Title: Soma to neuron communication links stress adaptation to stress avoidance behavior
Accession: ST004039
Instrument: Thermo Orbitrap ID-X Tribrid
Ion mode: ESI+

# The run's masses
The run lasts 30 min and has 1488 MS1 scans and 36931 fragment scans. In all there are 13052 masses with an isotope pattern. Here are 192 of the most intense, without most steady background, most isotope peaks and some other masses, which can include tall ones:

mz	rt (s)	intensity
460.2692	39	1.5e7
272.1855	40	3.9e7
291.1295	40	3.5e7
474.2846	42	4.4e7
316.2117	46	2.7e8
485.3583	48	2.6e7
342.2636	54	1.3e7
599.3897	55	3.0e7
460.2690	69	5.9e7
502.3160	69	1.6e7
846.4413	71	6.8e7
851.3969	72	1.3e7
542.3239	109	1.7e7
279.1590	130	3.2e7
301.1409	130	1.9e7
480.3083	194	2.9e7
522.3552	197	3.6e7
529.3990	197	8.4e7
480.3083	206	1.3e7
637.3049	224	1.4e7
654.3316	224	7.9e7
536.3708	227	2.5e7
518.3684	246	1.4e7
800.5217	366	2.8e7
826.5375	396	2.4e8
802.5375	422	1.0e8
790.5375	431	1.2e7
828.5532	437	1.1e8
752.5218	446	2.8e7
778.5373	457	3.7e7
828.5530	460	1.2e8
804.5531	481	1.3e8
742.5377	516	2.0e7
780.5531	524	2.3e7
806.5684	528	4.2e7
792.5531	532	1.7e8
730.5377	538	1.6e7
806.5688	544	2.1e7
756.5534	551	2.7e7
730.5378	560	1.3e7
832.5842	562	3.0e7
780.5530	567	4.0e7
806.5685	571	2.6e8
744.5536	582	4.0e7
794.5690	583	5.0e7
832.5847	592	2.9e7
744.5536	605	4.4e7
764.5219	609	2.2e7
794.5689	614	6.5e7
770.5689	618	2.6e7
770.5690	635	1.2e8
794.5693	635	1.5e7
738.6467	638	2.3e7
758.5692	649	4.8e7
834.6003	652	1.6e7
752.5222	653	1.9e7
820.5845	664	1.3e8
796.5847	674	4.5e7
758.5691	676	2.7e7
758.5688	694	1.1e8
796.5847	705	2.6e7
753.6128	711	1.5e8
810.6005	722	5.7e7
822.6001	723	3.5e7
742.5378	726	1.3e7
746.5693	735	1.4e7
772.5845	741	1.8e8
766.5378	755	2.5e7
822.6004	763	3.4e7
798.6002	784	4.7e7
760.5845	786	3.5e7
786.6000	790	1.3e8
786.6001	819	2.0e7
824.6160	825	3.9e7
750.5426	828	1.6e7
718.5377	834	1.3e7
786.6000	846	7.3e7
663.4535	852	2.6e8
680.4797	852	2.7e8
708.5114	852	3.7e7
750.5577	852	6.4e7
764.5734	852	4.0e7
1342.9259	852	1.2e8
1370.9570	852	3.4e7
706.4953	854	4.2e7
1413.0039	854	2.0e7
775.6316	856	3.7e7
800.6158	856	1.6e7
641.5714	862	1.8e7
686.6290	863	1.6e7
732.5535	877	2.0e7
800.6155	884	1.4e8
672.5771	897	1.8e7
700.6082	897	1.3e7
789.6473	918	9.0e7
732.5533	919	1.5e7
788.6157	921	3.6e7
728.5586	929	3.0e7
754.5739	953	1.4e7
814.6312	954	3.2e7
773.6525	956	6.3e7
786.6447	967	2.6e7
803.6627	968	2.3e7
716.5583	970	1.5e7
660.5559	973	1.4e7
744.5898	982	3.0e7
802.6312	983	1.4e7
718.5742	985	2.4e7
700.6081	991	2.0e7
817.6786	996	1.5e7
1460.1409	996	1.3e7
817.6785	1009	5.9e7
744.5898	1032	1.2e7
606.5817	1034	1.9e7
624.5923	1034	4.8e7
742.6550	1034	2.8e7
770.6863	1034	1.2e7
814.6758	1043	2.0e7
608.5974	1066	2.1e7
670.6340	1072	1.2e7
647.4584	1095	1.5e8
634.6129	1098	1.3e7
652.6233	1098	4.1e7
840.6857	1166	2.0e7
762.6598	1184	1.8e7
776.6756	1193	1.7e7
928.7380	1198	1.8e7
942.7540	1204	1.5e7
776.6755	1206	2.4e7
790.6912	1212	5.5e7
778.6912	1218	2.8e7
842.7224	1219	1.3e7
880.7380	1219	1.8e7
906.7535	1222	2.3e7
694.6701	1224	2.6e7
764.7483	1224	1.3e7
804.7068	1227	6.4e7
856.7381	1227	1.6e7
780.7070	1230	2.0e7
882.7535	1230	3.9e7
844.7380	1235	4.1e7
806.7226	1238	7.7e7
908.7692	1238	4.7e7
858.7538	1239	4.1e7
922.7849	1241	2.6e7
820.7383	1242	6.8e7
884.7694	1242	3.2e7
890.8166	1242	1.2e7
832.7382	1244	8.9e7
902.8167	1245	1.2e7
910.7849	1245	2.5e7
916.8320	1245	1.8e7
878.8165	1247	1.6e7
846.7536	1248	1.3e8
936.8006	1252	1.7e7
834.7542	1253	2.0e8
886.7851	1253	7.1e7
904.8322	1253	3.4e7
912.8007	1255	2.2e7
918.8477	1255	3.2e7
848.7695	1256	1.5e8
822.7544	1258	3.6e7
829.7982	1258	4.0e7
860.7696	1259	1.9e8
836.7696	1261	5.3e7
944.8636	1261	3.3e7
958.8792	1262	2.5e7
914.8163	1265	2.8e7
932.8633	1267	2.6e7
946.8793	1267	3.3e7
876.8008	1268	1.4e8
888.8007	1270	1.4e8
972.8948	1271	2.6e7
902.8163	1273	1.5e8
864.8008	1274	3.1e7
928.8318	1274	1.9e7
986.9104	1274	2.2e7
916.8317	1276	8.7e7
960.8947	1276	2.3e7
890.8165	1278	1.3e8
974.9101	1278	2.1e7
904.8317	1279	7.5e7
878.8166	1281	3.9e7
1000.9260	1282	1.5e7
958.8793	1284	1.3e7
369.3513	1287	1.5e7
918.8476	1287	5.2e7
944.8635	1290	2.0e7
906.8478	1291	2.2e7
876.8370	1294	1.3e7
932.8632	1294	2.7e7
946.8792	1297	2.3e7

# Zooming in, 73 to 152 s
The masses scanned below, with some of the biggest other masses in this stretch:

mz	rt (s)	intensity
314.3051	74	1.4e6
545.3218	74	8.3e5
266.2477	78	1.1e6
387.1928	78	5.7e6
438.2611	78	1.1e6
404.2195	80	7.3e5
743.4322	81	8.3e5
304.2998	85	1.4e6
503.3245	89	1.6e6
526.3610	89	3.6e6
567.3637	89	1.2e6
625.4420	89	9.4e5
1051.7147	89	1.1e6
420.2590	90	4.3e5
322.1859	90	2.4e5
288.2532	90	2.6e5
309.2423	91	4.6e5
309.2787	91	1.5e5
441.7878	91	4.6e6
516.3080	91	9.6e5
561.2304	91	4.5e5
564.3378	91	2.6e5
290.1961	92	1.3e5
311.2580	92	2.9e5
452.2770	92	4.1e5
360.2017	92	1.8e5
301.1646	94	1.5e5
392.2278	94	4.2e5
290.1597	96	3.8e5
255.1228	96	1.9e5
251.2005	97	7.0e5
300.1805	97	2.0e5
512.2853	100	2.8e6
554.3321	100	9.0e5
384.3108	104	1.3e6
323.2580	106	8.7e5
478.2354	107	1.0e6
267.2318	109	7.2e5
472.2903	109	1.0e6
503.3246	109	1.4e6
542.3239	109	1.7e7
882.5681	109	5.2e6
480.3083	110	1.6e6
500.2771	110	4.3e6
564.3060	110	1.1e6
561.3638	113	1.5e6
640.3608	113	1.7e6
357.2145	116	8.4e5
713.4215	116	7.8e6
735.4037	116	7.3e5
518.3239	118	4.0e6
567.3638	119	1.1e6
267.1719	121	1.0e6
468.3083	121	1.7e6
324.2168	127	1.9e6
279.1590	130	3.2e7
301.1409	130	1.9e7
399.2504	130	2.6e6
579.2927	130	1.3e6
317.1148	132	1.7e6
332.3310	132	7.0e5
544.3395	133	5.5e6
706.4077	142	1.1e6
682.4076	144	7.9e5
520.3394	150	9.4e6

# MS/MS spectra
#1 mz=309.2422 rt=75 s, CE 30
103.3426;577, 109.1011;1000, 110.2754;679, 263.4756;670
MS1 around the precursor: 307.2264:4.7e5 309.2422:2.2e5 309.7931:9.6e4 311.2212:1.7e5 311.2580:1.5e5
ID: Composition C19H33O3+; not identified further. This scan alone may not settle the call. Much of the strong signal is not assigned to this ion.

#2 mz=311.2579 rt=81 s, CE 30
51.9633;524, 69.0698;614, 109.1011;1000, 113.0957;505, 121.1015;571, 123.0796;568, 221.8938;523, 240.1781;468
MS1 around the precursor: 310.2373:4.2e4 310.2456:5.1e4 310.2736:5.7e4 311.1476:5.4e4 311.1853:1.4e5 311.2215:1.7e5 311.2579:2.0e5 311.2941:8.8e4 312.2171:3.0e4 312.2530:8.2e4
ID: Composition C19H35O3+; not identified further.
Fragment ions:
69.0698 C5H9+
109.1011 C8H13+
113.0957 C7H13O+
121.1015 C9H13+
123.0796 C8H11O+
Ranked candidates for C19H34O3 [M+H]+:
S-Methoprene, COC(C)(C)CCCC(C)CC=CC(C)=CC(=O)OC(C)C, p=0.29
something else, p=0.71

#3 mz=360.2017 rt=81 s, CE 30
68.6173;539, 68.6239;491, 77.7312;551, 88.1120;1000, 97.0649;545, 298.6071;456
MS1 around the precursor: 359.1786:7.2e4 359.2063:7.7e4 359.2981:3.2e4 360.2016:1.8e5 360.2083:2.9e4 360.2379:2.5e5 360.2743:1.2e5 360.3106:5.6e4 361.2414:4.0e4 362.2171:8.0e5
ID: Best ion formula, uncertain: C17H30NO7+. This scan alone may not settle the call. Much of the strong signal is not assigned to this ion. The spectrum may be mixed.

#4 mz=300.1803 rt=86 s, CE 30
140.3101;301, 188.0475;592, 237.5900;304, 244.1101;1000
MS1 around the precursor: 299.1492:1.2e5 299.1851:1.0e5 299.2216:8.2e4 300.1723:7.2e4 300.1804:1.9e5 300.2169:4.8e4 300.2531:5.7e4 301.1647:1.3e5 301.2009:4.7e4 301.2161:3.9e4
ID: Best ion formula, uncertain: C15H26NO5+. This scan alone may not settle the call. Much of the strong signal is not assigned to this ion. The spectrum may be mixed.

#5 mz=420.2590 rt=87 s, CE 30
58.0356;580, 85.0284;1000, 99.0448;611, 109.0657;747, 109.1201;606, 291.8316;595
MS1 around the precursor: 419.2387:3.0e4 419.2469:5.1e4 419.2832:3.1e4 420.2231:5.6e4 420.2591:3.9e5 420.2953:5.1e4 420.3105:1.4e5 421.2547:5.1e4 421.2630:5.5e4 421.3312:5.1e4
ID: Best ion formula, uncertain: C20H38NO8+. This scan alone may not settle the call.

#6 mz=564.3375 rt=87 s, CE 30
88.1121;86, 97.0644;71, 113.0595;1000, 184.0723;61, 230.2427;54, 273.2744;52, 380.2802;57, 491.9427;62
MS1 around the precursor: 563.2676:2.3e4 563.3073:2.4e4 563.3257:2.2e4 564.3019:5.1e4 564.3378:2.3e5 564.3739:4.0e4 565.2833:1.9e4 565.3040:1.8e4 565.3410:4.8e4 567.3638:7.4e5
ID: Best ion formula, uncertain: C27H50NO11+. This scan alone may not settle the call.
Fragment ions:
88.1121 C5H14N+
97.0644 C6H9O+
113.0595 C6H9O2+

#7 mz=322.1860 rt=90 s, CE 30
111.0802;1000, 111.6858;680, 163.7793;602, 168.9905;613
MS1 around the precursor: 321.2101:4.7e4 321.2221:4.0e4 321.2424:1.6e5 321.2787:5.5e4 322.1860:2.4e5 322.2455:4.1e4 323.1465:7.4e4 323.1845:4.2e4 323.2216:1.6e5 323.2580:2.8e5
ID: Best ion formula, uncertain: C14H28NO7+. This ion alone may not settle the call. Much of the strong signal is not assigned to this ion.

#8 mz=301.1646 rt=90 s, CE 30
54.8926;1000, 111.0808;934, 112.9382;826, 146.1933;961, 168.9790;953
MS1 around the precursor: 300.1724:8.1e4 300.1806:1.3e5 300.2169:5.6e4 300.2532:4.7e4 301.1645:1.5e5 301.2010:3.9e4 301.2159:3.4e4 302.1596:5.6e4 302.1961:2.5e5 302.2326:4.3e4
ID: Best ion formula, uncertain: C15H25O6+. This scan alone may not settle the call. Much of the strong signal is not assigned to this ion. The spectrum may be mixed.

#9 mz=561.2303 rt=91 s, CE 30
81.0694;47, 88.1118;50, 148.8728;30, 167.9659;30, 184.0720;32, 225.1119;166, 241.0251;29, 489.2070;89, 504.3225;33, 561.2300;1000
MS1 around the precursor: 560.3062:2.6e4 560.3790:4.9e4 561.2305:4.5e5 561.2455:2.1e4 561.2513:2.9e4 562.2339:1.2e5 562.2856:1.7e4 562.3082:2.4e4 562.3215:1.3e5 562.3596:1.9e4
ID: Ion C27H38NaO11+, likely [M+Na]+ of C27H38O11; structure open. This ion alone may not settle the call.
Fragment ions:
81.0694 C6H9+
167.9659 C4HNaO6+•
225.1119 C12H17O4+
561.2300 precursor

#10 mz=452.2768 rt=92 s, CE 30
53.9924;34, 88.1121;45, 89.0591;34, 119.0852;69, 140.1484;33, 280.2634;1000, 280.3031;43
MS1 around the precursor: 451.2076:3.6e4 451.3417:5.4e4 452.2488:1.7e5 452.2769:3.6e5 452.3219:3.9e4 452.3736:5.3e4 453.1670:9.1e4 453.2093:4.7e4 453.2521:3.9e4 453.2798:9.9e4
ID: Tentative formulas, best first: C21H43NO7P+ 0.80. If right, neutral C21H42NO7P, [M+H]+. If C21H43NO7P+: fragments: 280.2634 C18H34NO+, 119.0852 C9H11+, 88.1121 C5H14N+. The spectrum may be mixed.

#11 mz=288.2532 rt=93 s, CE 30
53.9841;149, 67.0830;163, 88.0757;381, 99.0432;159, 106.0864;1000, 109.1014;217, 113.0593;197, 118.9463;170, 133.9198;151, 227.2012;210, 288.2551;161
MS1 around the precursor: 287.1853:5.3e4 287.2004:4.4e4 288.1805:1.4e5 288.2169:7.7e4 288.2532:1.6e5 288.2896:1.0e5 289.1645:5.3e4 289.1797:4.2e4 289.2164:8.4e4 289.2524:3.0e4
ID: Lauryl diethanolamide, CCCCCCCCCCCC(=O)N(CCO)CCO or a close isomer (C16H33NO3, [M+H]+).
Fragment ions:
88.0757 C4H10NO+
99.0432 C5H7O2+
106.0864 C4H12NO2+
109.1014 C8H13+
113.0593 C6H9O2+
288.2551 precursor
Ranked candidates for C16H33NO3 [M+H]+:
Lauryl diethanolamide, CCCCCCCCCCCC(=O)N(CCO)CCO, p=0.15
something else, p=0.85

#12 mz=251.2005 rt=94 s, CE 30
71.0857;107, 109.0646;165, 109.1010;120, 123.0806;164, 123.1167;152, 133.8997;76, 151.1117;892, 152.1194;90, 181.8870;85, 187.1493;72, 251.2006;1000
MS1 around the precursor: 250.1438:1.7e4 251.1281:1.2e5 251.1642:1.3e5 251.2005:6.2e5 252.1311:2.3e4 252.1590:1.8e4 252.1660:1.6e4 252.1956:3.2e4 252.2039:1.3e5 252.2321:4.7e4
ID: Composition C16H27O2+; not identified further.
Fragment ions:
71.0857 C5H11+
109.0646 C7H9O+
109.1010 C8H13+
123.0806 C8H11O+
123.1167 C9H15+
151.1117 C10H15O+
251.2006 precursor

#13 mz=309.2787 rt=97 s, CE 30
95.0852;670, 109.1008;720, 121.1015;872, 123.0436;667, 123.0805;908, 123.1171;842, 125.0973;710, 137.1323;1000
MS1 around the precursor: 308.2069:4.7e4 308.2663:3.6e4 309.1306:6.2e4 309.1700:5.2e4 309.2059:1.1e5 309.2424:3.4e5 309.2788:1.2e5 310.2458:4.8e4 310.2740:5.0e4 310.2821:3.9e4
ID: Composition C20H37O2+; not identified further.
Fragment ions:
95.0852 C7H11+
109.1008 C8H13+
121.1015 C9H13+
123.0805 C8H11O+
123.1171 C9H15+
137.1323 C10H17+

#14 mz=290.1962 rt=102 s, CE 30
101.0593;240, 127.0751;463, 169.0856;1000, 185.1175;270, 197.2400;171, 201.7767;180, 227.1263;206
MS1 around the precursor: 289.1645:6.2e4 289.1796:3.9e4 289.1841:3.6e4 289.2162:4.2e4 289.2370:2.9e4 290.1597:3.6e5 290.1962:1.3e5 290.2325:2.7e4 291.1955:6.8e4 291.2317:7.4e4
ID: Ion C14H28NO5+, likely [M+NH4]+ of C14H24O5; structure open. Much of the strong signal is not assigned to this ion. The spectrum may be mixed.

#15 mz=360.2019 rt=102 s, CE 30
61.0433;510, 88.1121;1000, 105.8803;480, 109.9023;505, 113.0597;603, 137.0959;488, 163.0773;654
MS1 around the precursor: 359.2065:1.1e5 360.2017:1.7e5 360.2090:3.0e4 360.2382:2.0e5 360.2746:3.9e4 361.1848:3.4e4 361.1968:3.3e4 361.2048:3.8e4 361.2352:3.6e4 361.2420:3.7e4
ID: Best ion formula, uncertain: C17H30NO7+. This scan alone may not settle the call. Much of the strong signal is not assigned to this ion. The spectrum may be mixed.

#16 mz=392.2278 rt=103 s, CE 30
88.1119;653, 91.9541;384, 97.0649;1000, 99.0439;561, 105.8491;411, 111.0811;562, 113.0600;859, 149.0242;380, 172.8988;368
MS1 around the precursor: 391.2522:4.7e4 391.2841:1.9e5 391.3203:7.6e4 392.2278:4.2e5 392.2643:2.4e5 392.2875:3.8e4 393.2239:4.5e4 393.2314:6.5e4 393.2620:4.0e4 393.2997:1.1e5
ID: Best ion formula, uncertain: C18H34NO8+. This scan alone may not settle the call.
Fragment ions:
88.1119 C5H14N+
97.0649 C6H9O+
99.0439 C5H7O2+
111.0811 C7H11O+
113.0600 C6H9O2+

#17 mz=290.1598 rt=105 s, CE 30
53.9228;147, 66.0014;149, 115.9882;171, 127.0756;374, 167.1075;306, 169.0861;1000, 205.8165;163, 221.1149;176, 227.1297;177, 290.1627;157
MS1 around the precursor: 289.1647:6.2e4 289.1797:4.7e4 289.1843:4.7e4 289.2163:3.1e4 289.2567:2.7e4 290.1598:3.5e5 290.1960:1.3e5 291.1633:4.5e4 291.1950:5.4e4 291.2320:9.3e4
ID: Composition C13H24NO6+; not identified further. This scan alone may not settle the call.
Fragment ions:
127.0756 C7H11O2+
169.0861 C9H13O3+
290.1627 precursor

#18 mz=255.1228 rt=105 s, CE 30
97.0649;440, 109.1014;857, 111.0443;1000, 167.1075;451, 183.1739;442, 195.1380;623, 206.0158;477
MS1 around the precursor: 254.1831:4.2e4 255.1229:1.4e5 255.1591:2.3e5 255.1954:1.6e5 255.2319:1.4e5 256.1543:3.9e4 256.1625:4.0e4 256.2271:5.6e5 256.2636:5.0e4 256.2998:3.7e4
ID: Best ion formula, uncertain: C13H19O5+. This scan alone may not settle the call. The spectrum may be mixed.
Fragment ions:
97.0649 C6H9O+
109.1014 C8H13+
111.0443 C6H7O2+

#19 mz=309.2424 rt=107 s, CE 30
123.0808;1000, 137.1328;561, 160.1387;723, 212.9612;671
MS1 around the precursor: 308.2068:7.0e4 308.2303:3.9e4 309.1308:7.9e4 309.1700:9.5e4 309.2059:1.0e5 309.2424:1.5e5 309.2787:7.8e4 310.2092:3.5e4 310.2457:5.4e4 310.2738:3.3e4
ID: Best ion formula, uncertain: C19H33O3+. This scan alone may not settle the call. The spectrum may be mixed.
Fragment ions:
123.0808 C8H11O+
137.1328 C10H17+
Ranked candidates for C19H32O3 [M+H]+:
C=C(CC1OC(C)(C)OC1(C)C1CCC(C)C1C=O)C(C)C, p=0.12
3-[(E)-dodec-10-enoyl]-4,6-dimethyloxan-2-one, CC=CCCCCCCCCC(=O)C1C(=O)OC(C)CC1C, p=0.07
CC1C(=O)CCC(C)(C)C12CCC1(CC2)OCC(C)(C)CO1, p=0.03
something else, p=0.78

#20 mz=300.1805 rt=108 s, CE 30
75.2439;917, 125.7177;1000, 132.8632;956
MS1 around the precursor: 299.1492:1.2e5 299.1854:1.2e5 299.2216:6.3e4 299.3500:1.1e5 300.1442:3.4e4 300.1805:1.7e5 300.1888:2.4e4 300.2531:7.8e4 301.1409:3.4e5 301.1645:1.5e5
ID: Composition C15H26NO5+; not identified further. This scan alone may not settle the call. Much of the strong signal is not assigned to this ion. The spectrum may be mixed.

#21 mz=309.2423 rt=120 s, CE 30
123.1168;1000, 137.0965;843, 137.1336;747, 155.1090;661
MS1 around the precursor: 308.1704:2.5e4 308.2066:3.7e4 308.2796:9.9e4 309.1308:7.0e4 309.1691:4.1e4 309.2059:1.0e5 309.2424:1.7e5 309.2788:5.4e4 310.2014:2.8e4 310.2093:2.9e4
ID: Composition C19H33O3+; not identified further.
Fragment ions:
123.1168 C9H15+
137.0965 C9H13O+

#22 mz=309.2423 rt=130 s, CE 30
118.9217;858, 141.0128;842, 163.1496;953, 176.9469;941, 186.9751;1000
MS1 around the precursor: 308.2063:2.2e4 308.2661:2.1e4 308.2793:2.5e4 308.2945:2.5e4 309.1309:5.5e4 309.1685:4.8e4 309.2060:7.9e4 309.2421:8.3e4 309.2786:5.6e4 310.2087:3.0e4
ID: Best ion formula, uncertain: C19H33O3+. This scan alone may not settle the call. The spectrum may be mixed.

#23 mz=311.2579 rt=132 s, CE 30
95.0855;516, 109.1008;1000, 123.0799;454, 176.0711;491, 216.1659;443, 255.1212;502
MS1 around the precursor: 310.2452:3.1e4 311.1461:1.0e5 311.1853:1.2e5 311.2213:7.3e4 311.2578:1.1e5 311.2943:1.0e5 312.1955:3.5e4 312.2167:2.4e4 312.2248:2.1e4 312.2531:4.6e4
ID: Best ion formula, uncertain: C19H35O3+. Possibly formed in the source. The spectrum may be mixed.
Fragment ions:
95.0855 C7H11+
109.1008 C8H13+
123.0799 C8H11O+

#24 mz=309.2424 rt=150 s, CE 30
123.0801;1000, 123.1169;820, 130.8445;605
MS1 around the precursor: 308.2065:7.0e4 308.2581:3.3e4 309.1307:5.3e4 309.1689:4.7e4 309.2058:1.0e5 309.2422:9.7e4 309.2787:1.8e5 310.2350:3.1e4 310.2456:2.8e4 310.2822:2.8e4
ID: Best ion formula, uncertain: C19H33O3+. The spectrum may be mixed.
Fragment ions:
123.0801 C8H11O+
123.1169 C9H15+
Ranked candidates for C19H32O3 [M+H]+:
CCCCC(CC)CC1(CC)C=C(CC)C(=CC(=O)OC)O1, p=0.17
9-(3,4-dimethyl-5-butylfuran-2-yl)-nonanoic acid, CCCCc1oc(CCCCCCCCC(=O)O)c(C)c1C, p=0.05
something else, p=0.78

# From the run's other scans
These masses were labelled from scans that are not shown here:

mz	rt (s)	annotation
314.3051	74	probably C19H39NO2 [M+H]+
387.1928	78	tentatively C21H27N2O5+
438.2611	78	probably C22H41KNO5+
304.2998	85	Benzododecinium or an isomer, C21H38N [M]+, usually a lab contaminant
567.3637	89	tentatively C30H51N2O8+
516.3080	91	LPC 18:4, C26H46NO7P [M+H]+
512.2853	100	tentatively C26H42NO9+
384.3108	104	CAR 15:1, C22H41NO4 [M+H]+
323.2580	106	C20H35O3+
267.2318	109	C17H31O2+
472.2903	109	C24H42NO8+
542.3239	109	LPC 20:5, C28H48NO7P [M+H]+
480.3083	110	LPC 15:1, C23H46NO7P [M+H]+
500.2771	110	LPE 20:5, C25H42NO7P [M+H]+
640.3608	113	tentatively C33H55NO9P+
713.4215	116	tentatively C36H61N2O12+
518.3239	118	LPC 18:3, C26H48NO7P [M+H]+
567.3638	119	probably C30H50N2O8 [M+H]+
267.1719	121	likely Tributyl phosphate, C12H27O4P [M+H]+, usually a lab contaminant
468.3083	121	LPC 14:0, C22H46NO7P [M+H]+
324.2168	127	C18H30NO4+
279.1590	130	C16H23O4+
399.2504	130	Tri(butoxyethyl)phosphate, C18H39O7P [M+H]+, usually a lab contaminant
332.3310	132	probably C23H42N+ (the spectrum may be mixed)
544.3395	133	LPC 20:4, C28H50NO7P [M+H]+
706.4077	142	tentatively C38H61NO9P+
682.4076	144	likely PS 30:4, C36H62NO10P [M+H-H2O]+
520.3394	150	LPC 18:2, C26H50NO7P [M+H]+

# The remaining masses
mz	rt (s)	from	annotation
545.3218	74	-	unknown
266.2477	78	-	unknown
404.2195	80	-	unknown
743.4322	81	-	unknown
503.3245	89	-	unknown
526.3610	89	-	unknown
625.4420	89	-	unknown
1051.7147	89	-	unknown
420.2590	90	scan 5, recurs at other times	tentatively C20H38NO8+ (perhaps background, or a peak's tail)
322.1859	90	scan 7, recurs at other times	tentatively C14H28NO7+ (the spectrum may be mixed) (perhaps background, or a peak's tail)
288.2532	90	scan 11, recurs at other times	Lauryl diethanolamide or an isomer, C16H33NO3 [M+H]+, usually a lab contaminant (perhaps background, or a peak's tail)
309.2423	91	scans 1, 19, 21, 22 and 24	probably C19H33O3+ (the spectrum may be mixed)
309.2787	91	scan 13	C20H37O2+
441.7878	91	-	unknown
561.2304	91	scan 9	probably C27H38O11 [M+Na]+
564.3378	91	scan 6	tentatively C27H50NO11+
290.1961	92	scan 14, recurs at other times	probably C14H24O5 [M+NH4]+ (the spectrum may be mixed) (perhaps background, or a peak's tail)
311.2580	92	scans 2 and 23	C19H35O3+
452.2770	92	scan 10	unknown
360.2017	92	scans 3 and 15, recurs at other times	tentatively C17H30NO7+ (the spectrum may be mixed) (perhaps background, or a peak's tail)
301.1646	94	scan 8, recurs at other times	tentatively C15H25O6+ (the spectrum may be mixed) (perhaps background, or a peak's tail)
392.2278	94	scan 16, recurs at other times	tentatively C18H34NO8+ (perhaps background, or a peak's tail)
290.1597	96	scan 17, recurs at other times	probably C13H24NO6+ (perhaps background, or a peak's tail)
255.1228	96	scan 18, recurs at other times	tentatively C13H19O5+ (the spectrum may be mixed) (perhaps background, or a peak's tail)
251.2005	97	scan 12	C16H27O2+
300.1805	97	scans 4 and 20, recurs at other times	tentatively C15H26NO5+ (the spectrum may be mixed) (perhaps background, or a peak's tail)
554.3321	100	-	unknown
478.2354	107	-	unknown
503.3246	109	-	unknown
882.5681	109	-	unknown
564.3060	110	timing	probably [M+Na]+ of the molecule that gives 542.3239 (LPC 20:5)
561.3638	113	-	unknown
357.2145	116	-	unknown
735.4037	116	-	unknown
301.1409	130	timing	probably [M+Na]+ of the molecule that gives 279.1590 (C16H22O4)
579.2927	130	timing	probably [2M+Na]+ of the molecule that gives 279.1590 (C16H22O4)
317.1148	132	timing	probably [M+K]+ of the molecule that gives 279.1590 (C16H22O4)

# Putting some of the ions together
- At 109 s, 2 masses probably come from one molecule, LPC 20:5 (C28H48NO7P): 542.3239 [M+H]+ and 564.3060 [M+Na]+.
- At 130 s, 4 masses probably come from one molecule, C16H22O4: 279.1590 [M+H]+, 301.1409 [M+Na]+, 317.1148 [M+K]+ and 579.2927 [2M+Na]+.